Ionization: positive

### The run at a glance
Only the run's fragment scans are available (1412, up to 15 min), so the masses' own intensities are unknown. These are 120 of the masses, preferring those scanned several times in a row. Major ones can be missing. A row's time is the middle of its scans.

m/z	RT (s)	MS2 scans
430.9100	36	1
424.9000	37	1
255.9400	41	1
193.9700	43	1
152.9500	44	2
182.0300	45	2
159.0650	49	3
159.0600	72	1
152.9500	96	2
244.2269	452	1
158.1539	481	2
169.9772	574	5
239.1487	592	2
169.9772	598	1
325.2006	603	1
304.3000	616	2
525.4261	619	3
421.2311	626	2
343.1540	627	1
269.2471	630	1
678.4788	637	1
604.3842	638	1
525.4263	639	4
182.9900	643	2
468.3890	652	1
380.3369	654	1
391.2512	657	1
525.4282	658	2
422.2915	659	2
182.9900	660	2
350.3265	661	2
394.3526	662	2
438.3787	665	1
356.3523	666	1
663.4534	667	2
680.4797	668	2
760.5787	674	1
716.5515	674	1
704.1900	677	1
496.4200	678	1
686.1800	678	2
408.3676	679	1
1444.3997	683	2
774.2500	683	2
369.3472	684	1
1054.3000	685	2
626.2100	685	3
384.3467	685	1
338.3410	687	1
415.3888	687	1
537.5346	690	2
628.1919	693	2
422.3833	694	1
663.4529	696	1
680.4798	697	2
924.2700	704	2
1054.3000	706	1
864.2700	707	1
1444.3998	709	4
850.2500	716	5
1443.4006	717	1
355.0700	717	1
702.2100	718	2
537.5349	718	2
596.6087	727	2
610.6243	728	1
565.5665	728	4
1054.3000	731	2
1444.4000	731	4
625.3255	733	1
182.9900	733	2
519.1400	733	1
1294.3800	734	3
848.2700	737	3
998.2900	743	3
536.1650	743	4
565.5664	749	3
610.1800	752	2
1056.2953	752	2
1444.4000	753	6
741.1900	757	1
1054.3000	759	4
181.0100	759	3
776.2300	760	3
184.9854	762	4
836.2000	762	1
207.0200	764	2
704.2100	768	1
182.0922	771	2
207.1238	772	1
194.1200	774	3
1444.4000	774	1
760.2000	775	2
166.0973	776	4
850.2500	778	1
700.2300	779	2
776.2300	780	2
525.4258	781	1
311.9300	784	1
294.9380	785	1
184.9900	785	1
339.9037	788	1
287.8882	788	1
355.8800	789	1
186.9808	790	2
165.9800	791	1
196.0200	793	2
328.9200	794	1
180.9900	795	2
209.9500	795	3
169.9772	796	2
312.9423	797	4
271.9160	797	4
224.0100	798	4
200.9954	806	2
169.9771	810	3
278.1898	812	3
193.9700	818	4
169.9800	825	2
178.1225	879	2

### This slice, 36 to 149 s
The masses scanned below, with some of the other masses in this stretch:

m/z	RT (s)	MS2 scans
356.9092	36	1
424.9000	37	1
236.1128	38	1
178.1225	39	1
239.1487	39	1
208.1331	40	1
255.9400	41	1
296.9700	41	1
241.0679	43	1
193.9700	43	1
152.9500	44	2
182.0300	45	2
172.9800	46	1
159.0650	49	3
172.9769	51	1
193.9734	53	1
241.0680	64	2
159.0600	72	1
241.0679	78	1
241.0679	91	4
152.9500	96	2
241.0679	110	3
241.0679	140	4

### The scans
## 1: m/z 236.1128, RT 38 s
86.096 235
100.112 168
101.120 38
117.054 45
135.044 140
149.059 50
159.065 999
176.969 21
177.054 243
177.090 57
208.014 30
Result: Composition C9H18NO6+; not identified further.
Peak formulas, by exact mass: 117.054 C5H9O3+; 135.044 C8H7O2+; 159.065 C7H11O4+ loss of C2H7NO2

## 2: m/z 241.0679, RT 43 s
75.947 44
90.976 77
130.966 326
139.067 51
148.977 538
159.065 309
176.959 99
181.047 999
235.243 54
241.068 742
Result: triacetin, CC(=O)OCC(COC(C)=O)OC(C)=O or a close isomer (C9H14O6, [M+Na]+). Likely class: Glycerolipids.
Peak formulas, by exact mass: 159.065 C7H11O4+ loss of C2H3NaO2; 181.047 C7H10NaO4+ loss of C2H4O2; 241.068 C9H14NaO6+ precursor
Candidates for C9H14O6 [M+Na]+, with the chance of each: triacetin, CC(=O)OCC(COC(C)=O)OC(C)=O: 44%; none of these: 56%

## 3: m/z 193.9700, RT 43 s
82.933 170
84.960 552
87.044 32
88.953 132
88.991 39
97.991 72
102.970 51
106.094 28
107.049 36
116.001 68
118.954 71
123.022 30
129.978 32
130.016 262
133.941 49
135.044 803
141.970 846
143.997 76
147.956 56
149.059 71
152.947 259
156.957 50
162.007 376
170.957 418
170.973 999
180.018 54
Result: Likely inorganic or metal-containing ion.

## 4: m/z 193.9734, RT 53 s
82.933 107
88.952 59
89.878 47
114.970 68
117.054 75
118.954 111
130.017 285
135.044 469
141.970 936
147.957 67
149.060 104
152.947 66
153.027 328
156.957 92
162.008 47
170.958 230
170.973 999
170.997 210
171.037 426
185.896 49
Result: Likely inorganic or metal-containing ion.

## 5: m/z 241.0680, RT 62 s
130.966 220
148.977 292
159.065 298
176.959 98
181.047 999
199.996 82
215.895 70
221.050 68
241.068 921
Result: triacetin, CC(=O)OCC(COC(C)=O)OC(C)=O or a close isomer (C9H14O6, [M+Na]+). Likely class: Glycerolipids.
Peak formulas, by exact mass: 159.065 C7H11O4+ loss of C2H3NaO2; 181.047 C7H10NaO4+ loss of C2H4O2; 241.068 C9H14NaO6+ precursor
Candidates for C9H14O6 [M+Na]+, with the chance of each: triacetin, CC(=O)OCC(COC(C)=O)OC(C)=O: 44%; none of these: 56%

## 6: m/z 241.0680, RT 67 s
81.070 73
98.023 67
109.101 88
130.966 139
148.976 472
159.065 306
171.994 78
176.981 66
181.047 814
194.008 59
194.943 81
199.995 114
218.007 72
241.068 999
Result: triacetin, CC(=O)OCC(COC(C)=O)OC(C)=O or a close isomer (C9H14O6, [M+Na]+). Likely class: Glycerolipids.
Peak formulas, by exact mass: 81.070 C6H9+; 159.065 C7H11O4+ loss of C2H3NaO2; 181.047 C7H10NaO4+ loss of C2H4O2; 241.068 C9H14NaO6+ precursor
Candidates for C9H14O6 [M+Na]+, with the chance of each: triacetin, CC(=O)OCC(COC(C)=O)OC(C)=O: 43%; none of these: 57%

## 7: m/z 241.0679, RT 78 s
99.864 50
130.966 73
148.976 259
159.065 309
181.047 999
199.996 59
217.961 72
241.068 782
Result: triacetin, CC(=O)OCC(COC(C)=O)OC(C)=O or a close isomer (C9H14O6, [M+Na]+). Likely class: Glycerolipids.
Peak formulas, by exact mass: 159.065 C7H11O4+ loss of C2H3NaO2; 181.047 C7H10NaO4+ loss of C2H4O2; 241.068 C9H14NaO6+ precursor
Candidates for C9H14O6 [M+Na]+, with the chance of each: triacetin, CC(=O)OCC(COC(C)=O)OC(C)=O: 45%; none of these: 55%

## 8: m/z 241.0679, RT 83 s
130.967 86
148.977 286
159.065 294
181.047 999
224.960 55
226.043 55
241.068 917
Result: triacetin, CC(=O)OCC(COC(C)=O)OC(C)=O or a close isomer (C9H14O6, [M+Na]+). Likely class: Glycerolipids.
Peak formulas, by exact mass: 159.065 C7H11O4+ loss of C2H3NaO2; 181.047 C7H10NaO4+ loss of C2H4O2; 241.068 C9H14NaO6+ precursor
Candidates for C9H14O6 [M+Na]+, with the chance of each: triacetin, CC(=O)OCC(COC(C)=O)OC(C)=O: 45%; none of these: 55%

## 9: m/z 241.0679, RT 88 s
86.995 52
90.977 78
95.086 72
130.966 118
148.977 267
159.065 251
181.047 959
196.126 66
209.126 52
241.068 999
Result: triacetin, CC(=O)OCC(COC(C)=O)OC(C)=O or a close isomer (C9H14O6, [M+Na]+). Likely class: Glycerolipids.
Peak formulas, by exact mass: 95.086 C7H11+; 159.065 C7H11O4+ loss of C2H3NaO2; 181.047 C7H10NaO4+ loss of C2H4O2; 241.068 C9H14NaO6+ precursor
Candidates for C9H14O6 [M+Na]+, with the chance of each: triacetin, CC(=O)OCC(COC(C)=O)OC(C)=O: 44%; none of these: 56%

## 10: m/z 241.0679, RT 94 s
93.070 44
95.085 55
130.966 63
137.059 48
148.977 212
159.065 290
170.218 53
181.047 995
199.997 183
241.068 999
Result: triacetin, CC(=O)OCC(COC(C)=O)OC(C)=O or a close isomer (C9H14O6, [M+Na]+). Likely class: Glycerolipids.
Peak formulas, by exact mass: 93.070 C7H9+; 95.085 C7H11+; 137.059 C8H9O2+; 159.065 C7H11O4+ loss of C2H3NaO2; 181.047 C7H10NaO4+ loss of C2H4O2; 241.068 C9H14NaO6+ precursor
Candidates for C9H14O6 [M+Na]+, with the chance of each: triacetin, CC(=O)OCC(COC(C)=O)OC(C)=O: 44%; none of these: 56%

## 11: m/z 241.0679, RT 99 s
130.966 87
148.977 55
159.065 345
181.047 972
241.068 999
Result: triacetin, CC(=O)OCC(COC(C)=O)OC(C)=O or a close isomer (C9H14O6, [M+Na]+). Likely class: Glycerolipids.
Peak formulas, by exact mass: 159.065 C7H11O4+ loss of C2H3NaO2; 181.047 C7H10NaO4+ loss of C2H4O2; 241.068 C9H14NaO6+ precursor
Candidates for C9H14O6 [M+Na]+, with the chance of each: triacetin, CC(=O)OCC(COC(C)=O)OC(C)=O: 45%; none of these: 55%

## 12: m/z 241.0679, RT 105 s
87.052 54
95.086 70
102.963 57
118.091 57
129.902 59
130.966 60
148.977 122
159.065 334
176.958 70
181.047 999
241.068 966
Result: triacetin, CC(=O)OCC(COC(C)=O)OC(C)=O or a close isomer (C9H14O6, [M+Na]+). Likely class: Glycerolipids.
Peak formulas, by exact mass: 95.086 C7H11+; 159.065 C7H11O4+ loss of C2H3NaO2; 181.047 C7H10NaO4+ loss of C2H4O2; 241.068 C9H14NaO6+ precursor
Candidates for C9H14O6 [M+Na]+, with the chance of each: triacetin, CC(=O)OCC(COC(C)=O)OC(C)=O: 44%; none of these: 56%

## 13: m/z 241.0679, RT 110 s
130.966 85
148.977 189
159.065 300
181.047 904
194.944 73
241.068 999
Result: triacetin, CC(=O)OCC(COC(C)=O)OC(C)=O or a close isomer (C9H14O6, [M+Na]+). Likely class: Glycerolipids.
Peak formulas, by exact mass: 159.065 C7H11O4+ loss of C2H3NaO2; 181.047 C7H10NaO4+ loss of C2H4O2; 241.068 C9H14NaO6+ precursor
Candidates for C9H14O6 [M+Na]+, with the chance of each: triacetin, CC(=O)OCC(COC(C)=O)OC(C)=O: 45%; none of these: 55%

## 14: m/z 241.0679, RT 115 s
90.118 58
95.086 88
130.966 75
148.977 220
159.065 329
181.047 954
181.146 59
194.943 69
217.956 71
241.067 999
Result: triacetin, CC(=O)OCC(COC(C)=O)OC(C)=O or a close isomer (C9H14O6, [M+Na]+). Likely class: Glycerolipids.
Peak formulas, by exact mass: 95.086 C7H11+; 159.065 C7H11O4+ loss of C2H3NaO2; 181.047 C7H10NaO4+ loss of C2H4O2; 241.067 C9H14NaO6+ precursor
Candidates for C9H14O6 [M+Na]+, with the chance of each: triacetin, CC(=O)OCC(COC(C)=O)OC(C)=O: 44%; none of these: 56%

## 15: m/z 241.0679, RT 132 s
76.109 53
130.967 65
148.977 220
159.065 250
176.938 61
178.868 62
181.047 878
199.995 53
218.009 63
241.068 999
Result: triacetin, CC(=O)OCC(COC(C)=O)OC(C)=O or a close isomer (C9H14O6, [M+Na]+). Likely class: Glycerolipids.
Peak formulas, by exact mass: 159.065 C7H11O4+ loss of C2H3NaO2; 181.047 C7H10NaO4+ loss of C2H4O2; 241.068 C9H14NaO6+ precursor
Candidates for C9H14O6 [M+Na]+, with the chance of each: triacetin, CC(=O)OCC(COC(C)=O)OC(C)=O: 44%; none of these: 56%

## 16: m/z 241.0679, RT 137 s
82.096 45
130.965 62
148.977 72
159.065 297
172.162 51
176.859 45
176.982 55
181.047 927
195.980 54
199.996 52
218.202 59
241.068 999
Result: triacetin, CC(=O)OCC(COC(C)=O)OC(C)=O or a close isomer (C9H14O6, [M+Na]+). Likely class: Glycerolipids.
Peak formulas, by exact mass: 159.065 C7H11O4+ loss of C2H3NaO2; 181.047 C7H10NaO4+ loss of C2H4O2; 241.068 C9H14NaO6+ precursor
Candidates for C9H14O6 [M+Na]+, with the chance of each: triacetin, CC(=O)OCC(COC(C)=O)OC(C)=O: 44%; none of these: 56%

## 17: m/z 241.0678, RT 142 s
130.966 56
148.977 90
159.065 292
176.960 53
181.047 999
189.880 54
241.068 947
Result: triacetin, CC(=O)OCC(COC(C)=O)OC(C)=O or a close isomer (C9H14O6, [M+Na]+). Likely class: Glycerolipids.
Peak formulas, by exact mass: 159.065 C7H11O4+ loss of C2H3NaO2; 181.047 C7H10NaO4+ loss of C2H4O2; 241.068 C9H14NaO6+ precursor
Candidates for C9H14O6 [M+Na]+, with the chance of each: triacetin, CC(=O)OCC(COC(C)=O)OC(C)=O: 45%; none of these: 55%

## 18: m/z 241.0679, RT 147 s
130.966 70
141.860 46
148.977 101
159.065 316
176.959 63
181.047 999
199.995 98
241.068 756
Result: triacetin, CC(=O)OCC(COC(C)=O)OC(C)=O or a close isomer (C9H14O6, [M+Na]+). Likely class: Glycerolipids.
Peak formulas, by exact mass: 159.065 C7H11O4+ loss of C2H3NaO2; 181.047 C7H10NaO4+ loss of C2H4O2; 241.068 C9H14NaO6+ precursor
Candidates for C9H14O6 [M+Na]+, with the chance of each: triacetin, CC(=O)OCC(COC(C)=O)OC(C)=O: 45%; none of these: 55%

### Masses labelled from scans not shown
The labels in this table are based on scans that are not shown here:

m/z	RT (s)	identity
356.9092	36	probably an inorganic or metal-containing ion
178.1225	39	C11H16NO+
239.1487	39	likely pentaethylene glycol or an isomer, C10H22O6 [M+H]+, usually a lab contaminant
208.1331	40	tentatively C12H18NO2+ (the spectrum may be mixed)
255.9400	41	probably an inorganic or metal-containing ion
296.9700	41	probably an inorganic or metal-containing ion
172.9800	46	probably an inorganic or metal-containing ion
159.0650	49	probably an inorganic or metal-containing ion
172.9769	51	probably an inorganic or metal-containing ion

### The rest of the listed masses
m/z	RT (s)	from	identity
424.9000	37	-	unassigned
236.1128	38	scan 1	C9H18NO6+
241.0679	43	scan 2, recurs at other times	triacetin or an isomer, C9H14O6 [M+Na]+ (perhaps background, or a peak's tail)
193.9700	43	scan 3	probably an inorganic or metal-containing ion
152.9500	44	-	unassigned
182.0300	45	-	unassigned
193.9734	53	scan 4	probably an inorganic or metal-containing ion
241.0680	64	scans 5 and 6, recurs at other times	triacetin or an isomer, C9H14O6 [M+Na]+ (perhaps background, or a peak's tail)
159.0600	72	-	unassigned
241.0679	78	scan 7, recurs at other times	triacetin or an isomer, C9H14O6 [M+Na]+ (perhaps background, or a peak's tail)
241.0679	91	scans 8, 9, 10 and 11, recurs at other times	triacetin or an isomer, C9H14O6 [M+Na]+ (perhaps background, or a peak's tail)
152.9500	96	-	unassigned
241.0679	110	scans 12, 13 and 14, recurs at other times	triacetin or an isomer, C9H14O6 [M+Na]+ (perhaps background, or a peak's tail)
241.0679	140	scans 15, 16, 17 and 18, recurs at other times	triacetin or an isomer, C9H14O6 [M+Na]+ (perhaps background, or a peak's tail)